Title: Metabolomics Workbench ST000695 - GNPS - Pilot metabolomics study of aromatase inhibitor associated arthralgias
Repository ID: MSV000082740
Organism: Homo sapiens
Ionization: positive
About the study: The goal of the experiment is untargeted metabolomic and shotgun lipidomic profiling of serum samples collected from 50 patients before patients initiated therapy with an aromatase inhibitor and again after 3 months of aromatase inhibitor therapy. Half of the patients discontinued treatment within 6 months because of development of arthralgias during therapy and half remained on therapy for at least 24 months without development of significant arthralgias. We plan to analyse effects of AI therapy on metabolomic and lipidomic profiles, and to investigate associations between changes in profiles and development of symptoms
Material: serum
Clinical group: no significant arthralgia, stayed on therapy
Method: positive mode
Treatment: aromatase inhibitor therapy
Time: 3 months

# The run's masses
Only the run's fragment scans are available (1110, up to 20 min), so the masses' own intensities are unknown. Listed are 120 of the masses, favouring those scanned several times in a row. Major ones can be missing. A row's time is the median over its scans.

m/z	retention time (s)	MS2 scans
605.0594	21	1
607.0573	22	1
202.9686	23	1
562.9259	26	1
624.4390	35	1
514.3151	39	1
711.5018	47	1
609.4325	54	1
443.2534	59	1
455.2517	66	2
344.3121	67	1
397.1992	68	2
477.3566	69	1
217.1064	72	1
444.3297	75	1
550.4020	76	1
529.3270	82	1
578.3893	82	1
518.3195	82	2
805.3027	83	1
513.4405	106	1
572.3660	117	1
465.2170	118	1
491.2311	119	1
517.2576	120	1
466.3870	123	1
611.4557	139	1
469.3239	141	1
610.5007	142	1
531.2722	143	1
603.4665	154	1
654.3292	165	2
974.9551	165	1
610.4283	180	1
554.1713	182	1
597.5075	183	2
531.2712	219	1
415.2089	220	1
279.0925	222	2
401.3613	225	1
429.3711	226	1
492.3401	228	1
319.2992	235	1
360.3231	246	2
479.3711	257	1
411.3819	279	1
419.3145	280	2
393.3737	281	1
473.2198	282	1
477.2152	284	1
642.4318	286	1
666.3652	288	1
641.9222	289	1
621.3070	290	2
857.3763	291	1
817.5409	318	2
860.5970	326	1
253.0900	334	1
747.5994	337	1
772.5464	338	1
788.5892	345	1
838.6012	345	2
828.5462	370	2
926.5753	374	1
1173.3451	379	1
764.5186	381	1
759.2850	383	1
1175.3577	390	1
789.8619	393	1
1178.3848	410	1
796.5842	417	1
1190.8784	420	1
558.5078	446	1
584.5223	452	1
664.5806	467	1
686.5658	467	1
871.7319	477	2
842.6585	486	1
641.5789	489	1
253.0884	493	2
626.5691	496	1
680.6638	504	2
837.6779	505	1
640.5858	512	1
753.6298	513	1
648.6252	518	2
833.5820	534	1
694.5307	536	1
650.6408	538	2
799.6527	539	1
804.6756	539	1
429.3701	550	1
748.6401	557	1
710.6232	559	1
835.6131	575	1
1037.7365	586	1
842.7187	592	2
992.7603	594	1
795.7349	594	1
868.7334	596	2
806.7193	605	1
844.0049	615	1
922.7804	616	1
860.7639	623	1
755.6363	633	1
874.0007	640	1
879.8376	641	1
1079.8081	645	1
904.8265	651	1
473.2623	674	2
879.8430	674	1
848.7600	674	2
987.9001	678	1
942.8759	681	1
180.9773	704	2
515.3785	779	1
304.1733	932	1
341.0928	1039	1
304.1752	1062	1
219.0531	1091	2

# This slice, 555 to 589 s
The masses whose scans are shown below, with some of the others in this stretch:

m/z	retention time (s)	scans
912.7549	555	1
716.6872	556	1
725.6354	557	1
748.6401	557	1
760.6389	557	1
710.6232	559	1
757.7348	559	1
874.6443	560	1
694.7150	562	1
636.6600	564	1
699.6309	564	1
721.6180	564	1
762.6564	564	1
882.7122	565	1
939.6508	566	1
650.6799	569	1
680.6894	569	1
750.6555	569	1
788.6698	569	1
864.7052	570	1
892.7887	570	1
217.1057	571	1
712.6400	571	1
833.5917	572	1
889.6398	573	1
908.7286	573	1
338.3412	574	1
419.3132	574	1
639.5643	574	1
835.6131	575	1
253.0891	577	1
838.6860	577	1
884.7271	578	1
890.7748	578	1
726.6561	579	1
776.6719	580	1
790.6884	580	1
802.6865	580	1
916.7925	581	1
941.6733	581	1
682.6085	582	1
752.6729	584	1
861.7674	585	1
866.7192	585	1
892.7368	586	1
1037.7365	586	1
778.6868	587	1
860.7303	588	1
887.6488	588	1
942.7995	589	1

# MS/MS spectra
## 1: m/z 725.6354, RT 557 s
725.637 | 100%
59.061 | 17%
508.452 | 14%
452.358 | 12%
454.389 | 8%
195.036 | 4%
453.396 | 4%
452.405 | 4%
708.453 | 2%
The ion is C43H85N2O6+. This ion alone may not settle the call.
Peak assignments: m/z 59.061 C2H7N2+; m/z 453.396 C28H53O4+; m/z 454.389 C27H52NO4+; m/z 725.637 C43H85N2O6+ (precursor)

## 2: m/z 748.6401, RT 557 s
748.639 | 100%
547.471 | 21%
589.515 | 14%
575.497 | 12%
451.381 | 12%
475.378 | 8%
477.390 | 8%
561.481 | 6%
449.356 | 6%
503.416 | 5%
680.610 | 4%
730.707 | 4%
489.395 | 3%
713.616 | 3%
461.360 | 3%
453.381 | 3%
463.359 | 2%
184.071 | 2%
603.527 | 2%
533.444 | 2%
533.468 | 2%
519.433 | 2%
Formula only (level 4): ion C46H86NO6+; adduct uncertain.
Peak assignments: m/z 451.381 C28H51O4+; m/z 461.360 C29H49O4+; m/z 475.378 C30H51O4+; m/z 489.395 C31H53O4+; m/z 547.471 C35H63O4+; m/z 748.639 C46H86NO6+ (precursor)

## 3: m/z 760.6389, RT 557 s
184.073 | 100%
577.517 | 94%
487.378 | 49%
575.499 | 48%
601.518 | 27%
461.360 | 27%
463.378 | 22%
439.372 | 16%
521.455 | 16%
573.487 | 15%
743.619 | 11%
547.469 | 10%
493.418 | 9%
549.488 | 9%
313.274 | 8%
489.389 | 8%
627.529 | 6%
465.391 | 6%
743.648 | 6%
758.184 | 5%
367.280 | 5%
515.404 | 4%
[M+NH4]+ of TG 44:4, C47H82O6 (rule-based lipid annotation).
Peak assignments: m/z 313.274 C19H37O3+; m/z 461.360 C29H49O4+; m/z 463.378 C29H51O4+; m/z 487.378 C31H51O4+; m/z 521.455 C33H61O4+; m/z 547.469 C35H63O4+; m/z 549.488 C35H65O4+; m/z 573.487 C37H65O4+; m/z 577.517 C37H69O4+; m/z 601.518 C39H69O4+; m/z 743.619 C47H83O6+ (NH3 lost)

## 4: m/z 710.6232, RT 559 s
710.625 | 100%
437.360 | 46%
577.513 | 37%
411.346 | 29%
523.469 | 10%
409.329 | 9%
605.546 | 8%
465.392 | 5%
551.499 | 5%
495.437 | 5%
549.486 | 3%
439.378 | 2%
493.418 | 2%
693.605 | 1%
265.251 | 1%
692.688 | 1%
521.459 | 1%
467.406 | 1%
Level 3: TG 40:1 | C43H80O6 | [M+NH4]+.
Peak assignments: m/z 409.329 C25H45O4+; m/z 411.346 C25H47O4+; m/z 437.360 C27H49O4+; m/z 439.378 C27H51O4+; m/z 465.392 C29H53O4+; m/z 523.469 C33H63O4+; m/z 549.486 C35H65O4+; m/z 710.625 C43H84NO6+ (precursor)

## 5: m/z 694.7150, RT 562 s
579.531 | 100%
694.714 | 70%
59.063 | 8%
Likely inorganic or metal-containing ion.

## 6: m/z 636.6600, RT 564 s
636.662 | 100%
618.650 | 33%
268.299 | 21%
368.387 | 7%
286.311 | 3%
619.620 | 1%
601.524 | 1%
The ion is C42H86NO2+.

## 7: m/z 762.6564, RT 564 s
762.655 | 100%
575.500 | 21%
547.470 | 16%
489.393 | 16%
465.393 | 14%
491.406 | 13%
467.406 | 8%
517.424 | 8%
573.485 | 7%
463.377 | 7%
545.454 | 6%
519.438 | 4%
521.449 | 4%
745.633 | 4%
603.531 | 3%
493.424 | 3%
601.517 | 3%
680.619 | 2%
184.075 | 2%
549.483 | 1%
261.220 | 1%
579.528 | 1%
[M+NH4]+ of TG 44:3, C47H84O6 (rule-based lipid annotation).
Peak assignments: m/z 261.220 C18H29O+; m/z 463.377 C29H51O4+; m/z 465.393 C29H53O4+; m/z 489.393 C31H53O4+; m/z 493.424 C31H57O4+; m/z 517.424 C33H57O4+; m/z 519.438 C33H59O4+; m/z 545.454 C35H61O4+; m/z 547.470 C35H63O4+; m/z 573.485 C37H65O4+; m/z 601.517 C39H69O4+; m/z 680.619 C42H82NO5+ (C5H6O lost); m/z 745.633 C47H85O6+ (NH3 lost); m/z 762.655 C47H88NO6+ (precursor)

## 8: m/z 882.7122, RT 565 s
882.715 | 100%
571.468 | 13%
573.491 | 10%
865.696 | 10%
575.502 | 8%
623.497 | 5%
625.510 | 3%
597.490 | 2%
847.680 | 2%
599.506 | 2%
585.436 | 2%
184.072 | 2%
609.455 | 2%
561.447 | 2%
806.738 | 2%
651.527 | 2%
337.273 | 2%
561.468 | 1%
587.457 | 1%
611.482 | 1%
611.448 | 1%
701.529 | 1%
Ion formula probably C55H96NO7+. This scan alone may not settle the call.
Peak assignments: m/z 337.273 C21H37O3+; m/z 561.468 C39H61O2+; m/z 573.491 C37H65O4+; m/z 575.502 C37H67O4+; m/z 585.436 C36H59NO5+•; m/z 597.490 C39H65O4+; m/z 599.506 C39H67O4+; m/z 609.455 C39H61O5+; m/z 625.510 C40H67NO4+•; m/z 651.527 C42H69NO4+•; m/z 847.680 C55H91O6+ (H2O + NH3 lost); m/z 865.696 C55H93O7+ (NH3 lost); m/z 882.715 C55H96NO7+ (precursor)

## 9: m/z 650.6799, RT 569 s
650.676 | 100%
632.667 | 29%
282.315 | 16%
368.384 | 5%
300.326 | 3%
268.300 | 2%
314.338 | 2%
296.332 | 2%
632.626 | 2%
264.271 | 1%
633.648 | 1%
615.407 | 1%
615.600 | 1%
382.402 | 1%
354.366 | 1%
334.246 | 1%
Candidate ion formulas, none certain: C43H88NO2+ 0.91. If right, neutral C43H87NO2, [M+H]+. Under C43H88NO2+: fragments: 632.667 C43H86NO+, 300.326 C19H42NO+, 296.332 C20H42N+, 282.315 C19H40N+, 268.300 C18H38N+.

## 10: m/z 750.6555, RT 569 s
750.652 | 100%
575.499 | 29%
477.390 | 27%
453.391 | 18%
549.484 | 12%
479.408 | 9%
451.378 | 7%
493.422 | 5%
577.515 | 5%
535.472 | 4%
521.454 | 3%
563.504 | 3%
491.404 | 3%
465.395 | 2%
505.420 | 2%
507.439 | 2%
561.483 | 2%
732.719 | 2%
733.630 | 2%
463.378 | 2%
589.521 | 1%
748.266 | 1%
[M+NH4]+ of TG 43:2, C46H84O6 (rule-based lipid annotation).
Peak assignments: m/z 451.378 C28H51O4+; m/z 463.378 C29H51O4+; m/z 465.395 C29H53O4+; m/z 479.408 C30H55O4+; m/z 507.439 C32H59O4+; m/z 521.454 C33H61O4+; m/z 535.472 C34H63O4+; m/z 563.504 C36H67O4+; m/z 589.521 C38H69O4+; m/z 733.630 C46H85O6+ (NH3 lost)

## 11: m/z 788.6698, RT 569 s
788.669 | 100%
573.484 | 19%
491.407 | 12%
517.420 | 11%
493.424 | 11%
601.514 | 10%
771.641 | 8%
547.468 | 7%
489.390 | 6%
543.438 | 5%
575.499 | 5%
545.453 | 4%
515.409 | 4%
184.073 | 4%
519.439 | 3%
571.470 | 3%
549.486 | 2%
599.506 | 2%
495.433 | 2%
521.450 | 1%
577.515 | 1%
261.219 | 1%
The ion is best explained as C49H90NO6+.
Peak assignments: m/z 491.407 C31H55O4+; m/z 493.424 C31H57O4+; m/z 515.409 C33H55O4+; m/z 519.439 C33H59O4+; m/z 543.438 C35H59O4+; m/z 549.486 C35H65O4+; m/z 571.470 C37H63O4+; m/z 599.506 C39H67O4+; m/z 788.669 C49H90NO6+ (precursor)

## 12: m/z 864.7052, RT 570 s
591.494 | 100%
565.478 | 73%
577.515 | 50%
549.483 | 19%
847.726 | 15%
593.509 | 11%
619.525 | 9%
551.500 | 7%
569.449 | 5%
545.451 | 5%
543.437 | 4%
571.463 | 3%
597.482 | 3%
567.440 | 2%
The ion is C55H94NO6+. This scan alone may not settle the call.

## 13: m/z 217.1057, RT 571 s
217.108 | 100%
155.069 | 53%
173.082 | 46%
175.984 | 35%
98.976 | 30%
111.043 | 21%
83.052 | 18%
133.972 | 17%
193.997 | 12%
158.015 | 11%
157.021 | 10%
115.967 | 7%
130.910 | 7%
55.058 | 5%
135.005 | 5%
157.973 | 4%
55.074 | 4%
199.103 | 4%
[M+H]+ of C10H16O5; best candidate, uncertain: Lactone G (AA-DEG), O=C1CCCCC(=O)OCCOCCO1.

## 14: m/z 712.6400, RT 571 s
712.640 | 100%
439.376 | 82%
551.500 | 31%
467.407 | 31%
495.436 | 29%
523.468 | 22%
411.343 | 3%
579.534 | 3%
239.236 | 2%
triacylglycerol; TG 40:0; C43H82O6; [M+NH4]+.
Peak assignments: m/z 439.376 C27H51O4+; m/z 467.407 C29H55O4+; m/z 712.640 C43H86NO6+ (precursor)

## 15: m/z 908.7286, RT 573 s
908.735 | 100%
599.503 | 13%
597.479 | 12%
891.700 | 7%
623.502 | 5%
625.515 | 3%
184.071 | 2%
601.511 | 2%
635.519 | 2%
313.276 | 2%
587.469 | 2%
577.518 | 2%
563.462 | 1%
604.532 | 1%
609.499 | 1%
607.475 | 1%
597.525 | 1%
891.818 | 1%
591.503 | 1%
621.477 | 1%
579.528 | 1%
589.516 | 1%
The ion is C57H98NO7+. Likely class: Glycerolipids.
Peak assignments: m/z 577.518 C37H69O4+; m/z 587.469 C37H63O5+; m/z 589.516 C38H69O4+; m/z 597.479 C38H63NO4+•; m/z 597.525 C40H69O3+; m/z 599.503 C39H67O4+; m/z 601.511 C38H67NO4+•; m/z 604.532 C38H70NO4+; m/z 607.475 C40H63O4+; m/z 609.499 C36H67NO6+•; m/z 623.502 C41H67O4+; m/z 908.735 C57H98NO7+ (precursor)

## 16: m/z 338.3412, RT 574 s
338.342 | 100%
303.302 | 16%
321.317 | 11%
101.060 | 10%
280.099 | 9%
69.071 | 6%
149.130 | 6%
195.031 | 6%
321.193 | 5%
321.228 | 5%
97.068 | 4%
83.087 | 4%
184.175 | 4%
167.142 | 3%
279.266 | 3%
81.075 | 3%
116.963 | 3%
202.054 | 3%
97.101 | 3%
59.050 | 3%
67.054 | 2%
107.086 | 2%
Ion formula probably C22H44NO+.

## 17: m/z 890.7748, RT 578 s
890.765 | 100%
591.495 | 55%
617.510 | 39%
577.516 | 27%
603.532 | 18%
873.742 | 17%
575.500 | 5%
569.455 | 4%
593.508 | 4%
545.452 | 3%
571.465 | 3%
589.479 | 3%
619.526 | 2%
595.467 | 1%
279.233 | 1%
The ion is best explained as C55H104NO7+.
Peak assignments: m/z 577.516 C37H69O4+; m/z 591.495 C37H67O5+; m/z 603.532 C39H71O4+

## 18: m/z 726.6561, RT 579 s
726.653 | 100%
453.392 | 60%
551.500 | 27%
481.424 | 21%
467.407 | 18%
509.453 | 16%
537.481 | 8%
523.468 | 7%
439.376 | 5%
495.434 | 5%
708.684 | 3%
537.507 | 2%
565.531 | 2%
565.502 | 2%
Level 3: TG 41:0 | C44H84O6 | [M+NH4]+.
Peak assignments: m/z 439.376 C27H51O4+; m/z 453.392 C28H53O4+; m/z 467.407 C29H55O4+; m/z 481.424 C30H57O4+; m/z 726.653 C44H88NO6+ (precursor)

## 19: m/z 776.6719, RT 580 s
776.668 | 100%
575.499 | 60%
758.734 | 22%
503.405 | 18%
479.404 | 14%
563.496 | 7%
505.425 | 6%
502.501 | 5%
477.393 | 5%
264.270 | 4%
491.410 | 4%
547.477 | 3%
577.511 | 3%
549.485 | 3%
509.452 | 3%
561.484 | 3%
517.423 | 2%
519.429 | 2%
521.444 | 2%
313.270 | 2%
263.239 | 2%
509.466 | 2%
[M+NH4]+ of TG 45:3, C48H86O6 (rule-based lipid annotation).
Peak assignments: m/z 264.270 C18H34N+; m/z 477.393 C30H53O4+; m/z 491.410 C31H55O4+; m/z 502.501 C34H64NO+; m/z 505.425 C32H57O4+; m/z 549.485 C35H65O4+; m/z 776.668 C48H90NO6+ (precursor)

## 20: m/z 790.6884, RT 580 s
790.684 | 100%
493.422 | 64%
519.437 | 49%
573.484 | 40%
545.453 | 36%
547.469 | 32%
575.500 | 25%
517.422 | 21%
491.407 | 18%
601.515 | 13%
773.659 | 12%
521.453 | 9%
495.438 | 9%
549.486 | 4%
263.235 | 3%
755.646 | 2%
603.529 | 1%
[M+NH4]+ of TG 46:3, C49H88O6 (rule-based lipid annotation).
Peak assignments: m/z 491.407 C31H55O4+; m/z 493.422 C31H57O4+; m/z 495.438 C31H59O4+; m/z 547.469 C35H63O4+; m/z 549.486 C35H65O4+; m/z 790.684 C49H92NO6+ (precursor)

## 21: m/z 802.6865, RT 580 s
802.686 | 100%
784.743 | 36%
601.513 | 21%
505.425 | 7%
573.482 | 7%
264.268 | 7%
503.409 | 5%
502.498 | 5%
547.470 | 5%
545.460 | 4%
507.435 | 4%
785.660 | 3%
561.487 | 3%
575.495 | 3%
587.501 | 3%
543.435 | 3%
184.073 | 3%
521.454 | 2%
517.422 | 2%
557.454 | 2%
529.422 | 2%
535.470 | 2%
Ion formula probably C50H92NO6+.

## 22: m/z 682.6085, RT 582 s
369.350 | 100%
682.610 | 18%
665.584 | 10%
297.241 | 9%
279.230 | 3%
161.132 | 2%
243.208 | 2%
Lipid CE 18:2;O (C45H76O3, [M+NH4]+); chains and positions are not fixed.
Peak assignments: m/z 297.241 C18H33O3+; m/z 369.350 C27H45+; m/z 665.584 C45H77O3+ (NH3 lost); m/z 682.610 C45H80NO3+ (precursor)

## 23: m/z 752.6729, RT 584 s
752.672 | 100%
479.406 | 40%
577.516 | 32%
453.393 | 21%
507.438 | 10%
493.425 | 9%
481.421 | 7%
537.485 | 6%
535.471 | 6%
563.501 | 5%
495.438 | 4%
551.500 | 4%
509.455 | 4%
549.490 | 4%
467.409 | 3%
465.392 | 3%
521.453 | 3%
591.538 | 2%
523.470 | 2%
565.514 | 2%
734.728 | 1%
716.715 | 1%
Level 3: TG 43:1 | C46H86O6 | [M+NH4]+.
Peak assignments: m/z 453.393 C28H53O4+; m/z 465.392 C29H53O4+; m/z 467.409 C29H55O4+; m/z 493.425 C31H57O4+; m/z 495.438 C31H59O4+; m/z 507.438 C32H59O4+; m/z 509.455 C32H61O4+; m/z 521.453 C33H61O4+; m/z 523.470 C33H63O4+; m/z 535.471 C34H63O4+; m/z 537.485 C34H65O4+; m/z 549.490 C35H65O4+; m/z 551.500 C35H67O4+; m/z 563.501 C36H67O4+; m/z 577.516 C37H69O4+; m/z 591.538 C38H71O4+; m/z 752.672 C46H90NO6+ (precursor)

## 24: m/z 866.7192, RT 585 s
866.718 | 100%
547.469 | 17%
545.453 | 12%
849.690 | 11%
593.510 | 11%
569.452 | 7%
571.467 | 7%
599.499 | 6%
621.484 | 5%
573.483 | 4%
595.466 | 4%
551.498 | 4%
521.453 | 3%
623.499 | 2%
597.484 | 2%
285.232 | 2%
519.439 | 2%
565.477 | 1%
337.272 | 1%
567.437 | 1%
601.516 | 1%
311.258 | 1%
The ion is C55H96NO6+.
Peak assignments: m/z 311.258 C19H35O3+; m/z 337.272 C21H37O3+; m/z 519.439 C33H59O4+; m/z 521.453 C33H61O4+; m/z 545.453 C35H61O4+; m/z 547.469 C35H63O4+; m/z 593.510 C37H69O5+; m/z 601.516 C39H69O4+; m/z 621.484 C41H65O4+; m/z 866.718 C55H96NO6+ (precursor)

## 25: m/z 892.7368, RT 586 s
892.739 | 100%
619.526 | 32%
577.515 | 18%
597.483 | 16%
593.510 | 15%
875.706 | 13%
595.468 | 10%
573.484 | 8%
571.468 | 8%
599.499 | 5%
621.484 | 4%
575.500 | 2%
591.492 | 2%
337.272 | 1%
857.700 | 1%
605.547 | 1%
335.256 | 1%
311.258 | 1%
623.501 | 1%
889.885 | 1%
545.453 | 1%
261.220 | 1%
The ion is C57H98NO6+. This scan alone may not settle the call.

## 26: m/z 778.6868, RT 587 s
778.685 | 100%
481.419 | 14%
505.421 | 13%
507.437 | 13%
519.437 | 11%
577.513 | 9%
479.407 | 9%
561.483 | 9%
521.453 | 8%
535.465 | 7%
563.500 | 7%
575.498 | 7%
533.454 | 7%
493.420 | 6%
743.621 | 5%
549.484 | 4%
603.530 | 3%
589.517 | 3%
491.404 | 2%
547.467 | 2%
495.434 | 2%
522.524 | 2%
[M+NH4]+ of TG 45:2, C48H88O6 (rule-based lipid annotation). Sum composition; the individual chains are not resolved.
Peak assignments: m/z 479.407 C30H55O4+; m/z 522.524 C34H68NO2+; m/z 533.454 C34H61O4+; m/z 589.517 C38H69O4+; m/z 778.685 C48H92NO6+ (precursor)

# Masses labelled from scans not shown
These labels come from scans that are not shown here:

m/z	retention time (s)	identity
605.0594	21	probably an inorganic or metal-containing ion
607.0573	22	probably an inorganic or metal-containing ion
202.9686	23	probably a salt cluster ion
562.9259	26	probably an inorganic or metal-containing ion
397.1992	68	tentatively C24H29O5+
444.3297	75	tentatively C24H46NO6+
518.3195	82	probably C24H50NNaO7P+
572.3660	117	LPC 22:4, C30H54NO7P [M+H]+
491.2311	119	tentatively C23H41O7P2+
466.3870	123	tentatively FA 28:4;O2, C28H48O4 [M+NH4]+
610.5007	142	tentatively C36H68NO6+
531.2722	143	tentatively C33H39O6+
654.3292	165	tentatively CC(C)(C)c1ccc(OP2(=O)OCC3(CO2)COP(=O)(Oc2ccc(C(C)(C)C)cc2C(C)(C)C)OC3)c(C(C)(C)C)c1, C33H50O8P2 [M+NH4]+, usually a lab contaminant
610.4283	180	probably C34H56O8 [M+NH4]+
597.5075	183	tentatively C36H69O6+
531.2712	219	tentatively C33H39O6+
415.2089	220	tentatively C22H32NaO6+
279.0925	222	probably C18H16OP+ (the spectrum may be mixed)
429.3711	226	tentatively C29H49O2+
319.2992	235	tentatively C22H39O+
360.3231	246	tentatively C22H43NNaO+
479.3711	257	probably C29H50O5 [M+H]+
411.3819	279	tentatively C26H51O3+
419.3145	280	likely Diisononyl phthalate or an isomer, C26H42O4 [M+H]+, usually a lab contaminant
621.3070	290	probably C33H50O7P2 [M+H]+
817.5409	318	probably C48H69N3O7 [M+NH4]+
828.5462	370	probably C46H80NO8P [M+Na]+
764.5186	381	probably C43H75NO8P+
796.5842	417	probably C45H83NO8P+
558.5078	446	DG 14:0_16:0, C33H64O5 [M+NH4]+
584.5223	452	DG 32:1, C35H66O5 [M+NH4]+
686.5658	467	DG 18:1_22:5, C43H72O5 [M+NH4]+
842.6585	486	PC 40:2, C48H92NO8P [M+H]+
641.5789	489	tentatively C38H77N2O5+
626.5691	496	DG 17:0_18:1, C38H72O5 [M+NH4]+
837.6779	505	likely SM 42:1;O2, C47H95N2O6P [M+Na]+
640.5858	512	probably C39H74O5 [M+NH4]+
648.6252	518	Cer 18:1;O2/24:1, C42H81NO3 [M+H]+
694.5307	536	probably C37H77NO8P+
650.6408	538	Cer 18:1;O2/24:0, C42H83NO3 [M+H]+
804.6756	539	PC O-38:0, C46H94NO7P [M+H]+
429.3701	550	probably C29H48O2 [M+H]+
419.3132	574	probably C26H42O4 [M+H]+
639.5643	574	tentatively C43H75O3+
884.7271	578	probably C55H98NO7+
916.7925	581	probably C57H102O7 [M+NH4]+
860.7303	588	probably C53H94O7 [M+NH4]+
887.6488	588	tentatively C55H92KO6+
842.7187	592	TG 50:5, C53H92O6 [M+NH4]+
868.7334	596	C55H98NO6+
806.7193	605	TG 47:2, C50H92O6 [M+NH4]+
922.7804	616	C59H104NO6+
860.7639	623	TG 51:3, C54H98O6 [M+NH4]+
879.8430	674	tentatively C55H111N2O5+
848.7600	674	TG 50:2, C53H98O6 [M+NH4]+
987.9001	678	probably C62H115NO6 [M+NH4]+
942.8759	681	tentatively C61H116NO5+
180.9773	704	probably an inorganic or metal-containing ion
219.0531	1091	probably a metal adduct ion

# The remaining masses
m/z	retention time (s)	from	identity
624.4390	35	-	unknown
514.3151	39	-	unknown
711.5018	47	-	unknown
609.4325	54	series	likely a PEG-type polymer or detergent, in a series with steps of C2H4O
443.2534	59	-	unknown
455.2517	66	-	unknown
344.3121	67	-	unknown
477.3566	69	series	likely a PEG-type polymer or detergent, in a series with steps of C2H4O
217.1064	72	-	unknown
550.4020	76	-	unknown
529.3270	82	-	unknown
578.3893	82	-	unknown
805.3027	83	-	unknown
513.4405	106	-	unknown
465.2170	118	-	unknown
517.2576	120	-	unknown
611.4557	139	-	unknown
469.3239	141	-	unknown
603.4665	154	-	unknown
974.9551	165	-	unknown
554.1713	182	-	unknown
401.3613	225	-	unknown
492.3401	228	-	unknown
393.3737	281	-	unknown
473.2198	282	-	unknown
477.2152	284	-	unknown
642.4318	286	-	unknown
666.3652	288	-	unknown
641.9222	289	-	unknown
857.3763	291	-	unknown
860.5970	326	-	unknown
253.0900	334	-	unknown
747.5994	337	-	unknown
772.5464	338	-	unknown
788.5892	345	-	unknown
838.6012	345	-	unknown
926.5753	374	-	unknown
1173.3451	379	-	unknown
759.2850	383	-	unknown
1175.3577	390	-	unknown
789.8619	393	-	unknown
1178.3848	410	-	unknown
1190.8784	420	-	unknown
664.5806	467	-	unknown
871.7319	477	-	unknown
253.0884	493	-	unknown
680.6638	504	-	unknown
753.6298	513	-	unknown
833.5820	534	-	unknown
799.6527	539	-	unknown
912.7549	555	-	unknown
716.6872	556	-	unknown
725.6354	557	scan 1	probably C43H85N2O6+
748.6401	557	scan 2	C46H86NO6+
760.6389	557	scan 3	TG 44:4, C47H82O6 [M+NH4]+
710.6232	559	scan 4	TG 40:1, C43H80O6 [M+NH4]+
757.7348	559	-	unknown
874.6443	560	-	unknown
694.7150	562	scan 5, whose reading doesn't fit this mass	unknown
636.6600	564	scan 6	probably C42H86NO2+
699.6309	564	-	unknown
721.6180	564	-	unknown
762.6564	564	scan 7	TG 44:3, C47H84O6 [M+NH4]+
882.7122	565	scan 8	tentatively C55H96NO7+
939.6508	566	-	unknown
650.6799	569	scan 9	unknown
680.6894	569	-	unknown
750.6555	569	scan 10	TG 43:2, C46H84O6 [M+NH4]+
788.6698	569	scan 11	C49H90NO6+
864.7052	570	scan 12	probably C55H94NO6+
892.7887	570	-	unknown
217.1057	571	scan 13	tentatively Lactone G (AA-DEG), C10H16O5 [M+H]+, usually a lab contaminant
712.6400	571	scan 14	TG 40:0, C43H82O6 [M+NH4]+
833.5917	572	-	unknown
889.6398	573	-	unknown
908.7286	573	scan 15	C57H98NO7+
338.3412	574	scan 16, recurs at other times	tentatively C22H44NO+ (perhaps background, or a peak's tail)
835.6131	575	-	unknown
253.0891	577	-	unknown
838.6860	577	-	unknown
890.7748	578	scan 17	C55H104NO7+
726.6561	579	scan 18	TG 41:0, C44H84O6 [M+NH4]+
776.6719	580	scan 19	TG 45:3, C48H86O6 [M+NH4]+
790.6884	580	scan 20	TG 46:3, C49H88O6 [M+NH4]+
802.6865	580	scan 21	tentatively C50H92NO6+
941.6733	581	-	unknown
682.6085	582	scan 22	CE 18:2;O, C45H76O3 [M+NH4]+
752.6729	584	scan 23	TG 43:1, C46H86O6 [M+NH4]+
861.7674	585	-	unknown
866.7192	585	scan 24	C55H96NO6+
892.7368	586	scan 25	probably C57H98NO6+
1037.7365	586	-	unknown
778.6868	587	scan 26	TG 45:2, C48H88O6 [M+NH4]+
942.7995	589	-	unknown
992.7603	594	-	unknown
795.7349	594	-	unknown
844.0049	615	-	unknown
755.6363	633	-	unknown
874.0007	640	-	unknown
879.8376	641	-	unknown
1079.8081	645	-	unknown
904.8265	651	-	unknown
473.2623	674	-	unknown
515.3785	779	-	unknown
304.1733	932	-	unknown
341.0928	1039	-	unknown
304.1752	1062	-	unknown